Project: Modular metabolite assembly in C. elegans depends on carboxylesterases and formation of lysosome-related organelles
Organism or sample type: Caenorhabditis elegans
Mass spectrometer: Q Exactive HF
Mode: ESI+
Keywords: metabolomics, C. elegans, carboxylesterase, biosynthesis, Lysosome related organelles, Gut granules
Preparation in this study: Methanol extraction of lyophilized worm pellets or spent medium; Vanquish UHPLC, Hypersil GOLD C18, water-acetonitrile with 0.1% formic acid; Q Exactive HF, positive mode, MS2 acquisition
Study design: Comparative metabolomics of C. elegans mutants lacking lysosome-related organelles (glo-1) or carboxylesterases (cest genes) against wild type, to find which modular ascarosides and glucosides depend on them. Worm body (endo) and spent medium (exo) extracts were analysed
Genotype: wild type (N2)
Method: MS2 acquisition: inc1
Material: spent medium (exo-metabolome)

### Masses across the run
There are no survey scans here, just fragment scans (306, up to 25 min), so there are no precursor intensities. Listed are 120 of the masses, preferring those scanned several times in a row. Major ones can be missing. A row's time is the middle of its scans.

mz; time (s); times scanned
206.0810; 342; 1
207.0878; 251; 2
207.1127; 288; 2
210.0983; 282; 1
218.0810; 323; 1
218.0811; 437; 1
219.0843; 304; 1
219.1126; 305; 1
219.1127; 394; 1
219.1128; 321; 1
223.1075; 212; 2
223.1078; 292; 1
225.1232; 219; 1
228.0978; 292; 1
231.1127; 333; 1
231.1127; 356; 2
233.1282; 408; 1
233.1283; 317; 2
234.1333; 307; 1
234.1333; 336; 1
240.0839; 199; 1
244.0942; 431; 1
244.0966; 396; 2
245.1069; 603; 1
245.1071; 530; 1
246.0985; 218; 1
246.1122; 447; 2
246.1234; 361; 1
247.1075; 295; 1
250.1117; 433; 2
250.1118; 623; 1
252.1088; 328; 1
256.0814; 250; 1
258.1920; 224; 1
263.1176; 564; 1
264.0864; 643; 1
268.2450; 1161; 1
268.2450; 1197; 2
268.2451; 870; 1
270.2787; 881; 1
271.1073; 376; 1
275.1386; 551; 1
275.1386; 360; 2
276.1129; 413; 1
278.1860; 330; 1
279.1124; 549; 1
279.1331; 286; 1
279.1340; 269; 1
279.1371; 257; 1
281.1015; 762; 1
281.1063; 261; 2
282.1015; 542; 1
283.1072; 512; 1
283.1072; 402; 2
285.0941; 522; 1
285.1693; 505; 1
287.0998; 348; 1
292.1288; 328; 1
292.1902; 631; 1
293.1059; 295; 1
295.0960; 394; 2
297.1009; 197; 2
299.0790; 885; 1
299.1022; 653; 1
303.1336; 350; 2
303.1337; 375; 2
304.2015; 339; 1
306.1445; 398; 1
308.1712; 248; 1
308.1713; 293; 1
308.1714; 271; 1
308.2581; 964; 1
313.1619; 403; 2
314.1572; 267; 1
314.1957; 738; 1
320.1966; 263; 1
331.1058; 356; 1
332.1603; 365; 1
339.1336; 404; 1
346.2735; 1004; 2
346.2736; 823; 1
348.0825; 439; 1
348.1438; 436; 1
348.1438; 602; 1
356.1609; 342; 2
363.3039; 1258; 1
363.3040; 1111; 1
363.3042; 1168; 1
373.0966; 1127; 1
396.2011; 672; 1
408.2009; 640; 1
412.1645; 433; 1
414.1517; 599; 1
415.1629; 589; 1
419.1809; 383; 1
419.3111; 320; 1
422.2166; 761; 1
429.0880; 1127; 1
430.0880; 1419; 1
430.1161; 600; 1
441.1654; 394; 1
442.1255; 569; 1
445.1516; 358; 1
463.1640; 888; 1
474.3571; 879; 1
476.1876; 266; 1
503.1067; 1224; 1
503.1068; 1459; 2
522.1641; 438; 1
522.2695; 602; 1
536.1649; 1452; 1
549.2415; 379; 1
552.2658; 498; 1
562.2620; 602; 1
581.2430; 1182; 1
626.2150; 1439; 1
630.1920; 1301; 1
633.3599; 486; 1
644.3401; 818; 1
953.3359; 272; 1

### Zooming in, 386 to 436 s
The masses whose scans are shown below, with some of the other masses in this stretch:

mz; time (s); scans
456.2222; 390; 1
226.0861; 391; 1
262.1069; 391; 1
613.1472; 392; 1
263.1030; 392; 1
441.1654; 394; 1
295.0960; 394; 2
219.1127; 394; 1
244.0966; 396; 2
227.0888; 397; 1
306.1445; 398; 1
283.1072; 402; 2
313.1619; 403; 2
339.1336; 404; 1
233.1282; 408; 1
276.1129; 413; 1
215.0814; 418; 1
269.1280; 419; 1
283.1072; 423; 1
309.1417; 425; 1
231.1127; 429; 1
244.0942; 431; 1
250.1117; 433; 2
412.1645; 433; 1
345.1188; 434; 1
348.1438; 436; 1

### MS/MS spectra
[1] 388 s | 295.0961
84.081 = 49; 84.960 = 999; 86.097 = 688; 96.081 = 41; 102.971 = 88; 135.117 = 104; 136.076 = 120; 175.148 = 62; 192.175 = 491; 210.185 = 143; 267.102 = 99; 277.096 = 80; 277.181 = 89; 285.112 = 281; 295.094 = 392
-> Low-mass fragments fit 86.097 C5H12N+. Possible markers: 86.097 (leucine or isoleucine immonium). No formula scored well. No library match.

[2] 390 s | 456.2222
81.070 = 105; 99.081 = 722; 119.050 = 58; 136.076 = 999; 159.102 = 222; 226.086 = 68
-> Ranked ion formulas (unconfirmed): C22H34NO9+, score 0.77. The first would be C22H30O9 as [M+NH4]+. Assuming C22H34NO9+: peaks explained: 226.086 C14H12NO2+, 159.102 C8H15O3+, 119.050 C8H7O+, 99.081 C6H11O+, 81.070 C6H9+. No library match.

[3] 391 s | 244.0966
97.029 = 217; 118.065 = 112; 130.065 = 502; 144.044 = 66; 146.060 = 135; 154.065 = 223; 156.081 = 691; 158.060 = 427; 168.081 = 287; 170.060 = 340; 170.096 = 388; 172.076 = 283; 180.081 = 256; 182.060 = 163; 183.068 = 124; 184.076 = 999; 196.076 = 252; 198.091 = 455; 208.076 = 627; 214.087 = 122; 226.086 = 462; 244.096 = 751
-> Ion C14H14NO3+; neutral C14H13NO3, RDBE 9; structure open.
Peaks:
  97.029 C5H5O2+ (C9H9NO lost)
  118.065 C8H8N+ (C6H6O3 lost)
  130.065 C9H8N+ (C5H6O3 lost)
  144.044 C9H6NO+ (C5H8O2 lost)
  146.060 C9H8NO+ (C5H6O2 lost)
  154.065 C11H8N+ (C3H6O3 lost)
  156.081 C11H10N+ (C3H4O3 lost)
  158.060 C10H8NO+ (C4H6O2 lost)
  168.081 C12H10N+ (C2H4O3 lost)
  170.060 C11H8NO+ (C3H6O2 lost)
  170.096 C12H12N+ (C2H2O3 lost)
  172.076 C11H10NO+ (C3H4O2 lost)
  180.081 C13H10N+ (CH2O2 + H2O lost)
  182.060 C12H8NO+ (C2H6O2 lost)
  183.068 C12H9NO+•
  184.076 C12H10NO+ (C2H4O2 lost)
  196.076 C13H10NO+ (CH4O2 lost)
  198.091 C13H12NO+ (CH2O2 lost)
  208.076 C14H10NO+ (2 H2O lost)
  214.087 C13H12NO2+ (CH2O lost)
  244.096 precursor

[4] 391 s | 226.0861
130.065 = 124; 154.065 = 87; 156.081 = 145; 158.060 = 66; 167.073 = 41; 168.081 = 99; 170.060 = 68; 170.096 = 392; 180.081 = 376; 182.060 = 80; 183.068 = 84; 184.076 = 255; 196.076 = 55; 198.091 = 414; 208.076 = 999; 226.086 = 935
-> Ion formula C14H12NO2+; adduct and structure open. Estimated probability 1.00. Class: Indoles and derivatives.
Peaks:
  130.065 C9H8N+ (C5H4O2 lost)
  154.065 C11H8N+ (C3H4O2 lost)
  156.081 C11H10N+ (C3H2O2 lost)
  158.060 C10H8NO+ (C4H4O lost)
  168.081 C12H10N+ (C2H2O2 lost)
  170.060 C11H8NO+ (C3H4O lost)
  170.096 C12H12N+ (C2O2 lost)
  180.081 C13H10N+ (CH2O2 lost)
  182.060 C12H8NO+ (C2H4O lost)
  184.076 C12H10NO+ (C2H2O lost)
  196.076 C13H10NO+ (CH2O lost)
  198.091 C13H12NO+ (CO lost)
  208.076 C14H10NO+ (H2O lost)
  226.086 precursor

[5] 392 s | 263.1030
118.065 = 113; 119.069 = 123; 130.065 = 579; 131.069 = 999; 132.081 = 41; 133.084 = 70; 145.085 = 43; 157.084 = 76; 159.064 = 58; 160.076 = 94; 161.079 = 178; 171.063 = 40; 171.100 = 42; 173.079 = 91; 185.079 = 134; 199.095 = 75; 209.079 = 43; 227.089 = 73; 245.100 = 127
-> Low-mass fragments fit 130.065 C9H8N+, 118.065 C8H8N+. Possible markers: 130.065 (indole methylene). No formula scored well. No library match.

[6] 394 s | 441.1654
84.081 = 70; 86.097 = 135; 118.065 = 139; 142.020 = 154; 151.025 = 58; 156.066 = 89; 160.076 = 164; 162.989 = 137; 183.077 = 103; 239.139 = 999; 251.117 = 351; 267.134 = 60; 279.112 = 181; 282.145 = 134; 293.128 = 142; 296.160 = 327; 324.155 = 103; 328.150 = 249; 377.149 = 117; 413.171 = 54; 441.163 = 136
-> Precursor loses C6H10O5 to 279.112. Low-mass fragments fit 156.066 C7H10NO3+, 118.065 C8H8N+, 86.097 C5H12N+, 84.081 C5H10N+. No formula scored well. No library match.

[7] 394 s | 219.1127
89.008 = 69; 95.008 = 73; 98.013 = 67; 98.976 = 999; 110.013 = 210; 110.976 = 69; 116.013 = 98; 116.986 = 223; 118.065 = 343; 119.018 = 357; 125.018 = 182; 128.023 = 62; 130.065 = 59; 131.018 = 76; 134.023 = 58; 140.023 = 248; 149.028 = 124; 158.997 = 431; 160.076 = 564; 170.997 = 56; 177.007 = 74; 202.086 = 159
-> C12H15N2O2+; most likely C12H14N2O2 as [M+H]+. No structure assigned. Some main peaks are unassigned, so the spectrum may be mixed.

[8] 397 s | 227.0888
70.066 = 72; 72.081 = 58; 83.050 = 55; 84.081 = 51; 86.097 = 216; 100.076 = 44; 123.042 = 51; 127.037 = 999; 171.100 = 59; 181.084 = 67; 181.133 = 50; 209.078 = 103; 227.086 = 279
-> Precursor loses H2O to 209.078. Low-mass fragments fit 83.050 C5H7O+. No formula scored well. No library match.

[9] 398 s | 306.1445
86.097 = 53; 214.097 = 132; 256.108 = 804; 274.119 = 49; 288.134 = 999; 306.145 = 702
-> Tentative composition C15H20N3O4+. Estimated probability 0.64.
Peaks:
  86.097 C5H12N+
  214.097 C12H12N3O+ (C3H8O3 lost)
  256.108 C14H14N3O2+
  274.119 C14H16N3O3+ (CH4O lost)
  288.134 C15H18N3O3+ (H2O lost)
  306.145 precursor

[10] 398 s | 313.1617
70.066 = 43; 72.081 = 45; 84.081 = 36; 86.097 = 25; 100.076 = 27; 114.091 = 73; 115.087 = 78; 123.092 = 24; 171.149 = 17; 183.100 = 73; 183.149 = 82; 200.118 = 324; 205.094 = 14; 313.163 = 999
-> Low-mass fragments fit 115.087 C5H11N2O+, 114.091 C6H12NO+, 100.076 C5H10NO+, 86.097 C5H12N+, 84.081 C5H10N+, 72.081 C4H10N+, 70.066 C4H8N+. Ranked ion formulas (unconfirmed): C12H21N6O4+, score 0.23. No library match.

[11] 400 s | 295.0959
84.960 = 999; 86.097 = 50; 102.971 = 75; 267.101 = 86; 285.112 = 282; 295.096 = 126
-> Reads as calcium adduct ion (CaC12H19N2O4+). Estimated probability 0.51.

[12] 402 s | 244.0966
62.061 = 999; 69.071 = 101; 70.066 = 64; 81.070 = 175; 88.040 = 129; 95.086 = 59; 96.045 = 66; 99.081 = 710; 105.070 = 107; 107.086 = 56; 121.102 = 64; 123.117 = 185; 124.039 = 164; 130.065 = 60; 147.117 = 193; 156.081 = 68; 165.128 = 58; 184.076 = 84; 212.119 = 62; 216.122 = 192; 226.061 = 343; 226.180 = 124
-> Tentative composition C14H14NO3+.

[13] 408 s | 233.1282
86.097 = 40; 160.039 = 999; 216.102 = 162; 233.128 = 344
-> [M+H]+ of C13H16N2O2, probably 2-(5-aminopentyl)isoindole-1,3-dione, NCCCCCN1C(=O)c2ccccc2C1=O. Estimated probability 0.77. Class: Isoindoles and derivatives.
Peaks:
  86.097 C5H12N+ (*CCCCCN)
  160.039 C9H6NO2+ (*CN1C(=O)c2ccccc2C1=O)
  216.102 C13H14NO2+ (NH3 lost)
  233.128 precursor
Chance of each structure for C13H16N2O2 [M+H]+:
  2-(5-aminopentyl)isoindole-1,3-dione, NCCCCCN1C(=O)c2ccccc2C1=O 77%
  not listed 23%

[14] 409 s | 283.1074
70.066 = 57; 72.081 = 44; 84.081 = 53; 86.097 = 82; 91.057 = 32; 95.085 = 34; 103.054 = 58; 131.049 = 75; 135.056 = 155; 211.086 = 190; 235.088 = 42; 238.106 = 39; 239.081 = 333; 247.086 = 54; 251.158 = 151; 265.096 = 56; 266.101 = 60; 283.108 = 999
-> C16H15N2O3+; most likely C16H14N2O3 as [M+H]+. No structure assigned. Estimated probability 0.79.
Peaks:
  70.066 C4H8N+
  103.054 C8H7+ (C8H8N2O3 lost)
  131.049 C9H7O+ (C7H8N2O2 lost)
  135.056 C7H7N2O+ (C9H8O2 lost)
  211.086 C13H11N2O+ (C3H4O2 lost)
  239.081 C14H11N2O2+ (C2H4O lost)
  247.086 C16H11N2O+ (2 H2O lost)
  283.108 precursor

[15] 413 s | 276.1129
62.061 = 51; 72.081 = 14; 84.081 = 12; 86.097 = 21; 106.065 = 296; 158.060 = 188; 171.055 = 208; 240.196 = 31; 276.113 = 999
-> Tentative composition C17H14N3O+. Estimated probability 0.57.
Peaks:
  106.065 C7H8N+ (C10H6N2O lost)
  158.060 C10H8NO+ (C7H6N2 lost)
  171.055 C10H7N2O+ (C7H7N lost)
  276.113 precursor

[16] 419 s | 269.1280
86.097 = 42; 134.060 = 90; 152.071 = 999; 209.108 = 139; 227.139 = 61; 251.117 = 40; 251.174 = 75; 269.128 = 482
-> C16H17N2O2+; most likely C16H16N2O2 as [M+H]+. No structure assigned. Estimated probability 0.87.
Peaks:
  134.060 C8H8NO+ (C8H9NO lost)
  152.071 C8H10NO2+ (C8H7N lost)
  209.108 C14H13N2+ (C2H4O2 lost)
  269.128 precursor

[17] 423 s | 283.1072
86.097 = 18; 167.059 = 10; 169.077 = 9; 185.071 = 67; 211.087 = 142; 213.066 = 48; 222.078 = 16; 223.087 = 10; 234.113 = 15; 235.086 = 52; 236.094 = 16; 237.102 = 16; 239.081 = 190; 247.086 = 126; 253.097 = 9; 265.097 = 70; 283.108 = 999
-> C16H15N2O3+; most likely C16H14N2O3 as [M+H]+. No structure assigned. Estimated probability 0.85.
Peaks:
  169.077 C11H9N2+ (C5H6O3 lost)
  185.071 C11H9N2O+ (C5H6O2 lost)
  211.087 C13H11N2O+ (C3H4O2 lost)
  213.066 C12H9N2O2+ (C4H6O lost)
  223.087 C14H11N2O+ (C2H4O2 lost)
  235.086 C15H11N2O+ (CH4O2 lost)
  237.102 C15H13N2O+ (CH2O2 lost)
  239.081 C14H11N2O2+ (C2H4O lost)
  247.086 C16H11N2O+ (2 H2O lost)
  253.097 C15H13N2O2+ (CH2O lost)
  265.097 C16H13N2O2+ (H2O lost)
  283.108 precursor

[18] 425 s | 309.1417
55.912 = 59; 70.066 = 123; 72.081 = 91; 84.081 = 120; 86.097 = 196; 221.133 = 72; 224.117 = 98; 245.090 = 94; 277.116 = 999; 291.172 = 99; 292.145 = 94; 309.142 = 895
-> Tentative composition C13H22N2NaO5+. Estimated probability 0.68.
Peaks:
  70.066 C4H8N+
  72.081 C4H10N+
  84.081 C5H10N+
  86.097 C5H12N+
  277.116 C12H18N2NaO4+ (CH4O lost)
  309.142 precursor

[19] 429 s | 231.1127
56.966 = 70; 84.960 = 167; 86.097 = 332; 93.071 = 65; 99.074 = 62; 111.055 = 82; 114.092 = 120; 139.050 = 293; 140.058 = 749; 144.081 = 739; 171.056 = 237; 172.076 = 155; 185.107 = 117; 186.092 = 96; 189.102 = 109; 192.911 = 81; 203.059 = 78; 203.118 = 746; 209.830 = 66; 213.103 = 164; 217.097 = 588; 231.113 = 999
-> Ion formula C13H15N2O2+; adduct and structure open. Estimated probability 0.99.
Peaks:
  93.071 C7H9+ (C6H6N2O2 lost)
  111.055 C5H7N2O+ (C8H8O lost)
  139.050 C6H7N2O2+ (C7H8 lost)
  140.058 C6H8N2O2+•
  144.081 C10H10N+ (C3H5NO2 lost)
  171.056 C10H7N2O+ (C3H8O lost)
  172.076 C11H10NO+ (C2H5NO lost)
  185.107 C12H13N2+ (CH2O2 lost)
  186.092 C12H12NO+ (CH3NO lost)
  189.102 C11H13N2O+ (C2H2O lost)
  203.118 C12H15N2O+ (CO lost)
  213.103 C13H13N2O+ (H2O lost)
  217.097 C12H13N2O2+ (CH2 lost)
  231.113 precursor

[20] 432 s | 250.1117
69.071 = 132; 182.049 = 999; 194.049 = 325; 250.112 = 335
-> C11H16N5S+; most likely C11H15N5S as [M+H]+. No structure assigned. Estimated probability 0.99.
Peaks:
  69.071 C5H9+ (C6H7N5S lost)
  182.049 C6H8N5S+ (C5H8 lost)
  194.049 C7H8N5S+ (C4H8 lost)
  250.112 precursor
Chance of each structure for C11H15N5S [M+H]+:
  N-(3-methylbut-2-enyl)-2-methylsulfanyl-7H-purin-6-amine, CSc1nc(NCC=C(C)C)c2[nH]cnc2n1 37%
  not listed 63%

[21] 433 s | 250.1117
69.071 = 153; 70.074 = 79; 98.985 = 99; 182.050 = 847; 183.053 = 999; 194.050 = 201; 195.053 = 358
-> Ion formula C11H16N5S+; adduct and structure open. This scan alone may not settle the call. Some main peaks are unassigned, so the spectrum may be mixed.

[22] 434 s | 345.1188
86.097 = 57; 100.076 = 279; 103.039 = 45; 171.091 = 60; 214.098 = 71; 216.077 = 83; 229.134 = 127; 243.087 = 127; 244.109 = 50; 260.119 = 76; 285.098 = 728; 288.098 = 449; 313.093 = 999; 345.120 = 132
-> C16H17N4O5+; most likely C16H16N4O5 as [M+H]+. No structure assigned. Estimated probability 0.94. Class: Pteridines and derivatives.
Peaks:
  100.076 C5H10NO+
  103.039 C4H7O3+
  171.091 C11H11N2+ (C5H6N2O5 lost)
  214.098 C12H12N3O+ (C4H5NO4 lost)
  216.077 C11H10N3O2+ (C5H7NO3 lost)
  229.134 C14H17N2O+ (C2N2O4 lost)
  243.087 C12H11N4O2+ (C4H6O3 lost)
  244.109 C13H14N3O2+ (C3H3NO3 lost)
  285.098 C14H13N4O3+ (C2H4O2 lost)
  288.098 C14H14N3O4+ (C2H3NO lost)
  313.093 C15H13N4O4+ (CH4O lost)
  345.120 precursor

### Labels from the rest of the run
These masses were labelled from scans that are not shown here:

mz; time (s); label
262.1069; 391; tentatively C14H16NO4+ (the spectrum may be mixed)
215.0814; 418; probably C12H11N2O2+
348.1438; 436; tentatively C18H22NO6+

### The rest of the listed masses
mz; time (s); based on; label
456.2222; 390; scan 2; not assigned
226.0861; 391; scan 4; C14H12NO2+
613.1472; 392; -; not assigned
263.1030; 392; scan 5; not assigned
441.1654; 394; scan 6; not assigned
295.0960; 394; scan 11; probably a calcium adduct ion
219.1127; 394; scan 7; probably C12H14N2O2 [M+H]+ (the spectrum may be mixed)
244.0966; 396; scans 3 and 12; C14H14NO3+
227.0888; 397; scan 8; not assigned
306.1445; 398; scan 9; tentatively C15H20N3O4+
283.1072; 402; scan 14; probably C16H14N2O3 [M+H]+
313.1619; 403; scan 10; not assigned
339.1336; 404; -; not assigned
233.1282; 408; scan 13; likely 2-(5-aminopentyl)isoindole-1,3-dione, C13H16N2O2 [M+H]+
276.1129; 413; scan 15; tentatively C17H14N3O+
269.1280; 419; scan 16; probably C16H16N2O2 [M+H]+
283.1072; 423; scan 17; probably C16H14N2O3 [M+H]+
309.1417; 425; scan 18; tentatively C13H22N2NaO5+
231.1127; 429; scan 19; C13H15N2O2+
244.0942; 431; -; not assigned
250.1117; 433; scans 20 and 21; probably C11H15N5S [M+H]+
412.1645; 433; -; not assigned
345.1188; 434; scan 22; probably C16H16N4O5 [M+H]+